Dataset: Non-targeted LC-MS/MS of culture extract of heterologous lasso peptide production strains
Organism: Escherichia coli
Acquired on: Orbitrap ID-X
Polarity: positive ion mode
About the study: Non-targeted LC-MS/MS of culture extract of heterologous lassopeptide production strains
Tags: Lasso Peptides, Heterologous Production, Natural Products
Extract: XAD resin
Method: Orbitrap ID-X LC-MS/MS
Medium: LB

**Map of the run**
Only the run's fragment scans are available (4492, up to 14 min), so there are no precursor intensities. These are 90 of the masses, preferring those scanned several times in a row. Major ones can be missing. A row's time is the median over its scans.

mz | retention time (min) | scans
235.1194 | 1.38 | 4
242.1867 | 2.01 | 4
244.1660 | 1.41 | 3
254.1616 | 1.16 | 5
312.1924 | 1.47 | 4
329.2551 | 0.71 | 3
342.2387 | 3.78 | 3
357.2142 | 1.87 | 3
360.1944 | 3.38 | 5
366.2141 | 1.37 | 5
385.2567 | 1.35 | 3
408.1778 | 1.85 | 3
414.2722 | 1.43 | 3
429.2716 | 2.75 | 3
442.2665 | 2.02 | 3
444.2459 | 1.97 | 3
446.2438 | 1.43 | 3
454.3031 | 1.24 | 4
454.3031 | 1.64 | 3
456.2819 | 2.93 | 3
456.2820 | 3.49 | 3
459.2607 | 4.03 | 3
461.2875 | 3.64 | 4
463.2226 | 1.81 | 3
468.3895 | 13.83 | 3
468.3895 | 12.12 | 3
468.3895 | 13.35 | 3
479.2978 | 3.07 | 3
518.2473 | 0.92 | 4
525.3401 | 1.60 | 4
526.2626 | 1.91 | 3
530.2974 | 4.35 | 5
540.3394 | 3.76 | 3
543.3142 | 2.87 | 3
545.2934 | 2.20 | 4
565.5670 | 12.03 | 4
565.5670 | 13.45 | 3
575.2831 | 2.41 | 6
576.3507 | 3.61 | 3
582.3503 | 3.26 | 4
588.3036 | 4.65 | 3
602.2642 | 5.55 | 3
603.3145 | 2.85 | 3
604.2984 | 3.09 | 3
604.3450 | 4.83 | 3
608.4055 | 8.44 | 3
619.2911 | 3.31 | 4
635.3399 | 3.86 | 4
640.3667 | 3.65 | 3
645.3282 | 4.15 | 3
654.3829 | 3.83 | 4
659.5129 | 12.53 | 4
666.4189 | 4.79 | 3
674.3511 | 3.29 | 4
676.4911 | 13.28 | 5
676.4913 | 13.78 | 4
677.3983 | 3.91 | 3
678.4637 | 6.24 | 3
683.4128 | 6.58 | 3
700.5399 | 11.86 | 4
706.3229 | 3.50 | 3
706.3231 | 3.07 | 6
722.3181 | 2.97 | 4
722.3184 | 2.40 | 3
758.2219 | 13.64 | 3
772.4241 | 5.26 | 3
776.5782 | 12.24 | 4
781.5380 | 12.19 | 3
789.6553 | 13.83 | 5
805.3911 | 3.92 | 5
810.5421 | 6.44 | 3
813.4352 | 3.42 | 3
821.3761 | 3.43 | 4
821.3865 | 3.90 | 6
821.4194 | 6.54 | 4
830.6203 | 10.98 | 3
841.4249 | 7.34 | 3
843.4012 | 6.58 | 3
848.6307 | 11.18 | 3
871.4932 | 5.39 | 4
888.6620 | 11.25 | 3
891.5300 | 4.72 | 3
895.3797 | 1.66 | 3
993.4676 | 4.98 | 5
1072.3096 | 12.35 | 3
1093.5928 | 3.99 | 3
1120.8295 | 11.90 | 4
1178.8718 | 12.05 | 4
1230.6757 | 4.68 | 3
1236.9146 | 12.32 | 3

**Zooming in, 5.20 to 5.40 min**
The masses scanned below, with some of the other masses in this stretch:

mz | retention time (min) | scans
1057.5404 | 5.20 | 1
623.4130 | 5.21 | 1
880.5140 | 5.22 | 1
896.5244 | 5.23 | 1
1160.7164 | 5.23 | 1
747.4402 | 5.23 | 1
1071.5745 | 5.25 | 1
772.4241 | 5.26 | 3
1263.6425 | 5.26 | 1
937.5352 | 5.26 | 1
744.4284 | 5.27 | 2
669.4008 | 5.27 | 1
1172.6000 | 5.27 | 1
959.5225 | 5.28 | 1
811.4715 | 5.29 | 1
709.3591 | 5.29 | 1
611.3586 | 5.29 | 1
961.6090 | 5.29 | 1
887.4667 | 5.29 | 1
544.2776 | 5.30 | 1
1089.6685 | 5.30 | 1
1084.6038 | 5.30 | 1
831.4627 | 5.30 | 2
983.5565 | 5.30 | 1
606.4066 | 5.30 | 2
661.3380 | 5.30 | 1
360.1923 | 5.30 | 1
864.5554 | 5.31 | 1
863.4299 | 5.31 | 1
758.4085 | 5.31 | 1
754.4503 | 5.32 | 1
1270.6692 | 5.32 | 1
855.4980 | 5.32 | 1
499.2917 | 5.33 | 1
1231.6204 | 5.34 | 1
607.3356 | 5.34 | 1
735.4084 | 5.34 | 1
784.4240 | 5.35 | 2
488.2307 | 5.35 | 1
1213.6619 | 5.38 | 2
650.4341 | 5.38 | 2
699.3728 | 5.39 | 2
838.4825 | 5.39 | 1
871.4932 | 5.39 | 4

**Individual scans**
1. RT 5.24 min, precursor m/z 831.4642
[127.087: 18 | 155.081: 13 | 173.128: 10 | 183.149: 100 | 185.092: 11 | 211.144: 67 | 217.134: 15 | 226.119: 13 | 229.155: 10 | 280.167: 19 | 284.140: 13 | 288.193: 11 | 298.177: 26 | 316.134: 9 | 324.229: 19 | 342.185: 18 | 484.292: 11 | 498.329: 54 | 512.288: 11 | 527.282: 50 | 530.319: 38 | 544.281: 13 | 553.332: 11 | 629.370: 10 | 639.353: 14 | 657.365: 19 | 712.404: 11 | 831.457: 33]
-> Likely formula C40H62N8O11 ([M+H]+, ion C40H63N8O11+). This scan alone may not settle the call.
Annotated peaks:
- m/z 127.087 C6H11N2O+
- m/z 155.081 C7H11N2O2+
- m/z 173.128 C8H17N2O2+
- m/z 183.149 C10H19N2O+
- m/z 185.092 C8H13N2O3+
- m/z 211.144 C11H19N2O2+
- m/z 217.134 C13H17N2O+
- m/z 226.119 C10H16N3O3+
- m/z 229.155 C11H21N2O3+
- m/z 284.140 C16H18N3O2+
- m/z 316.134 C21H18NO2+
- m/z 324.229 C17H30N3O3+
- m/z 342.185 C24H24NO+
- m/z 527.282 C23H39N6O8+
- m/z 530.319 C24H44N5O8+
- m/z 712.404 C36H54N7O8+
- m/z 831.457 C40H63N8O11+ (precursor)

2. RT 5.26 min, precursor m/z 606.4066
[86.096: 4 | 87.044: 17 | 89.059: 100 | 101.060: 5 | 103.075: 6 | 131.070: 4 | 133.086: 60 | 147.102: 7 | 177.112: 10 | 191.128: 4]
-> Likely formula C27H56O13 ([M+NH4]+, ion C27H60NO13+). Class: Organooxygen compounds.
Annotated peaks:
- m/z 87.044 C4H7O2+
- m/z 89.059 C4H9O2+
- m/z 101.060 C5H9O2+
- m/z 103.075 C5H11O2+
- m/z 133.086 C6H13O3+
- m/z 147.102 C7H15O3+
- m/z 177.112 C8H17O4+

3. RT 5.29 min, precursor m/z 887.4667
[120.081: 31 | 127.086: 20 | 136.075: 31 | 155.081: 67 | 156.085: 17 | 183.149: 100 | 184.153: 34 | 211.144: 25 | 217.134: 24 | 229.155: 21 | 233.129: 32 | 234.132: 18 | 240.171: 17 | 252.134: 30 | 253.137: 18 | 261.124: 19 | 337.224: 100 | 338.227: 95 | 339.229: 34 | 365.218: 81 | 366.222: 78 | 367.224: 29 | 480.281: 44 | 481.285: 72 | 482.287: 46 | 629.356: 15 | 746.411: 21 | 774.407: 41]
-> Tentative composition C46H63N8O10+.
Annotated peaks:
- m/z 120.081 C8H10N+
- m/z 127.086 C6H11N2O+
- m/z 136.075 C8H10NO+
- m/z 155.081 C7H11N2O2+
- m/z 183.149 C10H19N2O+
- m/z 211.144 C11H19N2O2+
- m/z 217.134 C13H17N2O+
- m/z 229.155 C11H21N2O3+
- m/z 233.129 C13H17N2O2+
- m/z 240.171 C12H22N3O2+
- m/z 252.134 C12H18N3O3+
- m/z 261.124 C14H17N2O3+
- m/z 337.224 C17H29N4O3+
- m/z 366.222 C27H28N+
- m/z 481.285 C32H37N2O2+
- m/z 774.407 C42H56N5O9+
Structure candidates for C46H62N8O10 [M+H]+, most likely first:
- 15% CCC(C)C(NC(=O)C1CCCN1C(=O)CNC(=O)C1CCCN1C(=O)C(Cc1ccccc1)NC(=O)C1CCCN1C(=O)C(N)Cc1ccc(O)cc1)C(=O)N1CCCC1C(=O)O
- 85% something else

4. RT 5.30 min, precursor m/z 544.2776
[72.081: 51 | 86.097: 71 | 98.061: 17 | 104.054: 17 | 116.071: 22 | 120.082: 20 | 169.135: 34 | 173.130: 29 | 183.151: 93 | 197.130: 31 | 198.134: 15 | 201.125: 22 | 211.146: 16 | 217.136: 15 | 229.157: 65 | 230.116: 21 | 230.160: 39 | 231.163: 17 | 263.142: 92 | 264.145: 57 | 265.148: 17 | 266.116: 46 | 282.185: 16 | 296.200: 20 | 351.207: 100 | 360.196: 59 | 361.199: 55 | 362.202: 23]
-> Likely formula C27H37N5O7 ([M+H]+, ion C27H38N5O7+). This scan alone may not settle the call.
Annotated peaks:
- m/z 72.081 C4H10N+
- m/z 86.097 C5H12N+
- m/z 98.061 C5H8NO+
- m/z 116.071 C5H10NO2+
- m/z 120.082 C8H10N+
- m/z 201.125 C12H15N3+•
- m/z 229.157 C14H19N3+•
- m/z 230.116 C12H14N4O+•
- m/z 230.160 C9H20N5O2+
- m/z 263.142 C17H17N3+•
- m/z 282.185 C19H24NO+
- m/z 351.207 C22H27N2O2+
- m/z 360.196 C24H26NO2+
Structure candidates for C27H37N5O7 [M+H]+, most likely first:
- 17% CCC(C)C(NC(=O)C1CCCN1C(=O)CNC(=O)C1CCC(=O)N1)C(=O)NC(Cc1ccccc1)C(=O)O (in silico)
- 83% something else

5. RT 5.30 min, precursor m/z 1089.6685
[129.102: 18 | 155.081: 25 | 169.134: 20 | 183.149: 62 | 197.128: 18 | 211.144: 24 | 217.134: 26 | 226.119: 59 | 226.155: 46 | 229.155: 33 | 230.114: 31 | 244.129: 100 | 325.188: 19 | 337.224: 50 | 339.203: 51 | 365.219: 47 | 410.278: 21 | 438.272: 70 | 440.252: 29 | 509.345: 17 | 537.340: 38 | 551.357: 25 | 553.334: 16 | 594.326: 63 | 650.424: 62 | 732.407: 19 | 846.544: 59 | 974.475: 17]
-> Fragments with one fitting formula: 169.134 C9H17N2O+, 155.081 C7H11N2O2+, 129.102 C6H13N2O+. No confident formula. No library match.

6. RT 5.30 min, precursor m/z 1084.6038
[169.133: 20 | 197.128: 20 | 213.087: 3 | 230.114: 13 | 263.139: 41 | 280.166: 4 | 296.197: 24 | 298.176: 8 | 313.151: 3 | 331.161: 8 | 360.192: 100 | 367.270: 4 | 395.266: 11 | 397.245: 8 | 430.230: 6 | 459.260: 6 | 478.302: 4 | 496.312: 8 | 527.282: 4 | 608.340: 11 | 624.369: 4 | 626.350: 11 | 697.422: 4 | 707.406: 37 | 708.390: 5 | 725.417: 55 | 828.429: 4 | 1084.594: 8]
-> Tentatively CC(C)C(NC(=O)C(NC(=O)C1CCCN1C(=O)C(NC(=O)C(CCC(N)=O)NC(=O)C(N)C(C)O)C(C)O)C(C)C)C(=O)NC(C(=O)N1CCCC1C(=O)N1CCCC1C(=O)NC(Cc1ccccc1)C(=O)O)C(C)C or a related isomer (C52H81N11O14, [M+H]+). Class: Carboxylic acids and derivatives.
Annotated peaks:
- m/z 169.133 C9H17N2O+
- m/z 197.128 C10H17N2O2+
- m/z 230.114 C9H16N3O4+
- m/z 263.139 C14H19N2O3+
- m/z 296.197 C15H26N3O3+
- m/z 1084.594 C52H82N11O14+ (precursor)
Structure candidates for C52H81N11O14 [M+H]+, most likely first:
- 35% CC(C)C(NC(=O)C(NC(=O)C1CCCN1C(=O)C(NC(=O)C(CCC(N)=O)NC(=O)C(N)C(C)O)C(C)O)C(C)C)C(=O)NC(C(=O)N1CCCC1C(=O)N1CCCC1C(=O)NC(Cc1ccccc1)C(=O)O)C(C)C
- 65% something else

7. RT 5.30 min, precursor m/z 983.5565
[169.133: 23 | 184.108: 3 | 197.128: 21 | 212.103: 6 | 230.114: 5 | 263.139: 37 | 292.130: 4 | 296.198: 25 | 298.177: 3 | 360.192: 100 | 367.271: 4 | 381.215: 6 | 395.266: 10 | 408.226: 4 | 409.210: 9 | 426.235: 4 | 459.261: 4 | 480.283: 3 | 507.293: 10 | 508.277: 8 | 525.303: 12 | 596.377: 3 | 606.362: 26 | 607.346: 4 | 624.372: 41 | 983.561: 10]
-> Likely formula C48H74N10O12 ([M+H]+, ion C48H75N10O12+). Class: Polypeptides.
Annotated peaks:
- m/z 169.133 C9H17N2O+
- m/z 197.128 C10H17N2O2+
- m/z 212.103 C9H14N3O3+
- m/z 263.139 C14H19N2O3+
- m/z 296.198 C15H26N3O3+
- m/z 408.226 C20H26N9O+
- m/z 983.561 C48H75N10O12+ (precursor)

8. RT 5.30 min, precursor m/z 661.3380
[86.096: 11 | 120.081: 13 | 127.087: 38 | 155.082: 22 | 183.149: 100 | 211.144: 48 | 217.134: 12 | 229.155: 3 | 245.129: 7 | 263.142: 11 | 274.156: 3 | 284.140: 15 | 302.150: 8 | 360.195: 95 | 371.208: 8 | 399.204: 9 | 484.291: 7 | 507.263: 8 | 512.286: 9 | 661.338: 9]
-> Likely formula C32H48N6O7S ([M+H]+, ion C32H49N6O7S+). Class: Polypeptides.
Annotated peaks:
- m/z 86.096 C5H12N+
- m/z 120.081 C8H10N+
- m/z 127.087 C6H11N2O+
- m/z 155.082 C7H11N2O2+
- m/z 183.149 C10H19N2O+
- m/z 211.144 C11H19N2O2+
- m/z 217.134 C13H17N2O+
- m/z 245.129 C14H17N2O2+
- m/z 399.204 C21H27N4O4+
- m/z 484.291 C26H38N5O4+
- m/z 507.263 C25H39N4O5S+
- m/z 661.338 C32H49N6O7S+ (precursor)
Structure candidates for C32H48N6O7S [M+H]+, most likely first:
- 16% CSCCC(NC(=O)C(CC(C)C)NC(=O)C1CCCN1C(=O)C(Cc1ccccc1)NC(=O)C1CCCN1C(=O)CN)C(=O)O (in silico)
- 5% CCC(C)C(NC(=O)C1CCCN1C(=O)C(Cc1ccccc1)NC(=O)C1CCCN1C(=O)CN)C(=O)NC(CCSC)C(=O)O (in silico)
- 79% something else

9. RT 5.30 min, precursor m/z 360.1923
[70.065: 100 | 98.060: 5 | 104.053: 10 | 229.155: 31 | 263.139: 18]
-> Tentatively Pro-Pro-Phe, O=C(O)C(Cc1ccccc1)NC(=O)C1CCCN1C(=O)C1CCCN1 or a related isomer (C19H25N3O4, [M+H]+). Class: Polypeptides.
Annotated peaks:
- m/z 70.065 C4H8N+
- m/z 98.060 C5H8NO+
- m/z 229.155 C11H21N2O3+
- m/z 263.139 C14H19N2O3+ (C5H7NO lost)
Structure candidates for C19H25N3O4 [M+H]+, most likely first:
- 33% Pro-Pro-Phe, O=C(O)C(Cc1ccccc1)NC(=O)C1CCCN1C(=O)C1CCCN1
- 4% Pro-Phe-Pro, O=C(NC(Cc1ccccc1)C(=O)N1CCCC1C(=O)O)C1CCCN1
- 63% something else

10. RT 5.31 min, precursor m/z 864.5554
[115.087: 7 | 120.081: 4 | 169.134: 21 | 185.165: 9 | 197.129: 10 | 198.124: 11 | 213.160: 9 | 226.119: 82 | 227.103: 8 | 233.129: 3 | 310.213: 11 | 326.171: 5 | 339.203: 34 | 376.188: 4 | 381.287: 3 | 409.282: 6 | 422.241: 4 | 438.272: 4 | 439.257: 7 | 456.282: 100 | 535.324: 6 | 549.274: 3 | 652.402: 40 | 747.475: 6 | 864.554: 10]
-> Fragments with one fitting formula: 169.134 C9H17N2O+, 115.087 C5H11N2O+. No confident formula. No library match.

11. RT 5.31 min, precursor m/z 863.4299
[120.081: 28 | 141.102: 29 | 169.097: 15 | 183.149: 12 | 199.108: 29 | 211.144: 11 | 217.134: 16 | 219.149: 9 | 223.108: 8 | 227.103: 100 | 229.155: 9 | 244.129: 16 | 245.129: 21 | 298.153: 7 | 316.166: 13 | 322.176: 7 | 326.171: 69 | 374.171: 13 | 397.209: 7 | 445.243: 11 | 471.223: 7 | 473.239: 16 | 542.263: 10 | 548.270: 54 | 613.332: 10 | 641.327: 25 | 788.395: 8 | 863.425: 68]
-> Likely formula C43H58N8O11 ([M+H]+, ion C43H59N8O11+).
Annotated peaks:
- m/z 120.081 C8H10N+
- m/z 141.102 C7H13N2O+
- m/z 169.097 C8H13N2O2+
- m/z 183.149 C10H19N2O+
- m/z 199.108 C9H15N2O3+
- m/z 211.144 C11H19N2O2+
- m/z 217.134 C13H17N2O+
- m/z 219.149 C13H19N2O+
- m/z 223.108 C11H15N2O3+
- m/z 227.103 C10H15N2O4+
- m/z 229.155 C11H21N2O3+
- m/z 244.129 C10H18N3O4+
- m/z 245.129 C14H17N2O2+
- m/z 316.166 C17H22N3O3+
- m/z 326.171 C15H24N3O5+
- m/z 788.395 C41H54N7O9+ (C2H5NO2 lost)
- m/z 863.425 C43H59N8O11+ (precursor)

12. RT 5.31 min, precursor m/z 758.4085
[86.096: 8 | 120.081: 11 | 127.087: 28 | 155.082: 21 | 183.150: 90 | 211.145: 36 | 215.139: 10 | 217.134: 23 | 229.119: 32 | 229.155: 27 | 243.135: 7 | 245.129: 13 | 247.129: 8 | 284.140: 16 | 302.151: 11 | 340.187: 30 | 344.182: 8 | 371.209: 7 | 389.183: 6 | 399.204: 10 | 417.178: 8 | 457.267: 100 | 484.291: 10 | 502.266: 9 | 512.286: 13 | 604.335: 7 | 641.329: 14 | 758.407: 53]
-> Likely formula C37H55N7O10 ([M+H]+, ion C37H56N7O10+). Class: Polypeptides.
Annotated peaks:
- m/z 86.096 C5H12N+
- m/z 120.081 C8H10N+
- m/z 127.087 C6H11N2O+
- m/z 155.082 C7H11N2O2+
- m/z 183.150 C10H19N2O+
- m/z 211.145 C11H19N2O2+
- m/z 215.139 C10H19N2O3+
- m/z 217.134 C13H17N2O+
- m/z 229.155 C11H21N2O3+
- m/z 245.129 C14H17N2O2+
- m/z 302.151 C16H20N3O3+
- m/z 457.267 C21H37N4O7+
- m/z 604.335 C30H46N5O8+
- m/z 758.407 C37H56N7O10+ (precursor)

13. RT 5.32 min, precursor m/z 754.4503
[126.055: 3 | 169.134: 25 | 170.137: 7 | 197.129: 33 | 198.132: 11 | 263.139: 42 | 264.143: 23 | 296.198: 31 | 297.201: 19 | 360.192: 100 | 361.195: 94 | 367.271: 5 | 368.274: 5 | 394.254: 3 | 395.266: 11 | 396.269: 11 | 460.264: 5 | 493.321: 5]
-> Likely formula C39H59N7O8 ([M+H]+, ion C39H60N7O8+). Class: Polypeptides.
Annotated peaks:
- m/z 169.134 C9H17N2O+
- m/z 197.129 C10H17N2O2+
- m/z 263.139 C14H19N2O3+
- m/z 296.198 C15H26N3O3+
- m/z 361.195 C28H25+
- m/z 367.271 C19H35N4O3+
- m/z 395.266 C20H35N4O4+
Structure candidates for C39H59N7O8 [M+H]+, most likely first:
- 12% CC(C)C(N)C(=O)N1CCCC1C(=O)NC(C(=O)NC(C(=O)N1CCCC1C(=O)N1CCCC1C(=O)NC(Cc1ccccc1)C(=O)O)C(C)C)C(C)C (in silico)
- 88% something else

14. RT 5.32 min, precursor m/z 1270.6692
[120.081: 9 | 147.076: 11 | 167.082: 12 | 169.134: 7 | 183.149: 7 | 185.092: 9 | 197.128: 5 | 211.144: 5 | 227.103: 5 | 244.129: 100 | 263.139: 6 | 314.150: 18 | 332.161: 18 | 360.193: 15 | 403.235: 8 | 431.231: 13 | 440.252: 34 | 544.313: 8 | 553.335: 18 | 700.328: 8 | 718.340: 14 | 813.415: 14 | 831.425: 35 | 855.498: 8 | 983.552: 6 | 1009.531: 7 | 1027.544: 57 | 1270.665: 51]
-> Fragments with one fitting formula: 169.134 C9H17N2O+, 167.082 C8H11N2O2+, 147.076 C5H11N2O3+, 120.081 C8H10N+. No confident formula. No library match.

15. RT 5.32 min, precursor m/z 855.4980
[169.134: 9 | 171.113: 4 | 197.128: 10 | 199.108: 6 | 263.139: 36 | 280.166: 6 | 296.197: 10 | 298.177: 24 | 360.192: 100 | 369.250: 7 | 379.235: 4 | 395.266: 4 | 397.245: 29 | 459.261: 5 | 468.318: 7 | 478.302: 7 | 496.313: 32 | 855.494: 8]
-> Tentatively CC(C)C(NC(=O)C(NC(=O)C1CCCN1C(=O)C(N)C(C)O)C(C)C)C(=O)NC(C(=O)N1CCCC1C(=O)N1CCCC1C(=O)NC(Cc1ccccc1)C(=O)O)C(C)C or a related isomer (C43H66N8O10, [M+H]+). Class: Polypeptides.
Annotated peaks:
- m/z 169.134 C9H17N2O+
- m/z 171.113 C8H15N2O2+
- m/z 197.128 C10H17N2O2+
- m/z 199.108 C9H15N2O3+
- m/z 263.139 C14H19N2O3+
- m/z 280.166 C14H22N3O3+
- m/z 296.197 C15H26N3O3+
- m/z 855.494 C43H67N8O10+ (precursor)

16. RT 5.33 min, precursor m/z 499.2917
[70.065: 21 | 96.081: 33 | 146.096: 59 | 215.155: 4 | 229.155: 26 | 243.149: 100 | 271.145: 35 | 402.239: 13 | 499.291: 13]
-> Likely formula C27H38N4O5 ([M+H]+, ion C27H39N4O5+).
Annotated peaks:
- m/z 70.065 C4H8N+
- m/z 96.081 C6H10N+
- m/z 146.096 C10H12N+
- m/z 229.155 C11H21N2O3+
- m/z 243.149 C15H19N2O+
- m/z 271.145 C16H19N2O2+
- m/z 402.239 C22H32N3O4+ (C5H7NO lost)
- m/z 499.291 C27H39N4O5+ (precursor)

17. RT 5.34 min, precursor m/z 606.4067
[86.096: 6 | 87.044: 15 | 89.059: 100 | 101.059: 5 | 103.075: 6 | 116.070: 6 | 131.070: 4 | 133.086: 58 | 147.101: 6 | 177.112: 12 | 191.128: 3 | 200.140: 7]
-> Likely formula C27H56O13 ([M+NH4]+, ion C27H60NO13+). Class: Organooxygen compounds.
Annotated peaks:
- m/z 87.044 C4H7O2+
- m/z 89.059 C4H9O2+
- m/z 101.059 C5H9O2+
- m/z 103.075 C5H11O2+
- m/z 133.086 C6H13O3+
- m/z 147.101 C7H15O3+
- m/z 177.112 C8H17O4+

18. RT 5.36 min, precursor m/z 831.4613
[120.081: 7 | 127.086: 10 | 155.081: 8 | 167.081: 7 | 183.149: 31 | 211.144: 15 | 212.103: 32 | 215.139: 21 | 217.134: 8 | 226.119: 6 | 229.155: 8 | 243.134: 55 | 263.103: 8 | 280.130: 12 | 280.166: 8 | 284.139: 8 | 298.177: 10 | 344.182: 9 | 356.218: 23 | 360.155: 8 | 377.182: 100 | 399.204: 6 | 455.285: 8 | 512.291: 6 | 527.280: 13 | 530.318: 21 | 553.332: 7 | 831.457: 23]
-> Likely formula C40H62N8O11 ([M+H]+, ion C40H63N8O11+).
Annotated peaks:
- m/z 120.081 C8H10N+
- m/z 127.086 C6H11N2O+
- m/z 155.081 C7H11N2O2+
- m/z 167.081 C8H11N2O2+
- m/z 183.149 C10H19N2O+
- m/z 211.144 C11H19N2O2+
- m/z 212.103 C9H14N3O3+
- m/z 215.139 C10H19N2O3+
- m/z 217.134 C13H17N2O+
- m/z 226.119 C10H16N3O3+
- m/z 229.155 C11H21N2O3+
- m/z 243.134 C11H19N2O4+
- m/z 280.166 C14H22N3O3+
- m/z 284.139 C16H18N3O2+
- m/z 530.318 C24H44N5O8+
- m/z 831.457 C40H63N8O11+ (precursor)

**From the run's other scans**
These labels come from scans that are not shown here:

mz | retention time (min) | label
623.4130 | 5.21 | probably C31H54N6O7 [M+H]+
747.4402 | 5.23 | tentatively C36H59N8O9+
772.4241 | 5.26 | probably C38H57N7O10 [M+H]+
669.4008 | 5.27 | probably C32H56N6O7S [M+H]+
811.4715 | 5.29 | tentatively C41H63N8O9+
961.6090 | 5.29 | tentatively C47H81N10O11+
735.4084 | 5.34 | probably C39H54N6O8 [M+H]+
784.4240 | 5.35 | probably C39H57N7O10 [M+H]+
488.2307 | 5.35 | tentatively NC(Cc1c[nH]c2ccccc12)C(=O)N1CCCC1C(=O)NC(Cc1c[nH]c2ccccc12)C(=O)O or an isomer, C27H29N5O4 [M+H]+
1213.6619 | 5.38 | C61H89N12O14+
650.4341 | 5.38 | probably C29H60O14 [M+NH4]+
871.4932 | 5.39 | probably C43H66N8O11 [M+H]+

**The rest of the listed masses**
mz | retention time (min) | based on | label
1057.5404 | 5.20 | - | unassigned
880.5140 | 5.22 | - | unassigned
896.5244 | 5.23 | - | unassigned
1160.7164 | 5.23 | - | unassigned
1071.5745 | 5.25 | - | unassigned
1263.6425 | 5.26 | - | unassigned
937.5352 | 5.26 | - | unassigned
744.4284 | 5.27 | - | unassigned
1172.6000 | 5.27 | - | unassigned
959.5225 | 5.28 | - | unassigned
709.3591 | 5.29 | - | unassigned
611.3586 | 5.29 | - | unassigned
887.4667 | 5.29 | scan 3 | tentatively C46H63N8O10+
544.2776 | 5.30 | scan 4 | probably C27H37N5O7 [M+H]+
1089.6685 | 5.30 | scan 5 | unassigned
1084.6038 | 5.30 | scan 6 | tentatively CC(C)C(NC(=O)C(NC(=O)C1CCCN1C(=O)C(NC(=O)C(CCC(N)=O)NC(=O)C(N)C(C)O)C(C)O)C(C)C)C(=O)NC(C(=O)N1CCCC1C(=O)N1CCCC1C(=O)NC(Cc1ccccc1)C(=O)O)C(C)C or an isomer, C52H81N11O14 [M+H]+
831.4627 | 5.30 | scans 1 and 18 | probably C40H62N8O11 [M+H]+
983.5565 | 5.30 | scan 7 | probably C48H74N10O12 [M+H]+
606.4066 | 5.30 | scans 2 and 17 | probably C27H56O13 [M+NH4]+
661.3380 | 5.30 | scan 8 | probably C32H48N6O7S [M+H]+
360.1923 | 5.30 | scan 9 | tentatively Pro-Pro-Phe or an isomer, C19H25N3O4 [M+H]+
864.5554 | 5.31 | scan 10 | unassigned
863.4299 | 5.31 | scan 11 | probably C43H58N8O11 [M+H]+
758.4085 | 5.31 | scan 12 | probably C37H55N7O10 [M+H]+
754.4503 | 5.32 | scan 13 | probably C39H59N7O8 [M+H]+
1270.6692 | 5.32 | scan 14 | unassigned
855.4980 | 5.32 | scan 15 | tentatively CC(C)C(NC(=O)C(NC(=O)C1CCCN1C(=O)C(N)C(C)O)C(C)C)C(=O)NC(C(=O)N1CCCC1C(=O)N1CCCC1C(=O)NC(Cc1ccccc1)C(=O)O)C(C)C or an isomer, C43H66N8O10 [M+H]+
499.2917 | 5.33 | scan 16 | probably C27H38N4O5 [M+H]+
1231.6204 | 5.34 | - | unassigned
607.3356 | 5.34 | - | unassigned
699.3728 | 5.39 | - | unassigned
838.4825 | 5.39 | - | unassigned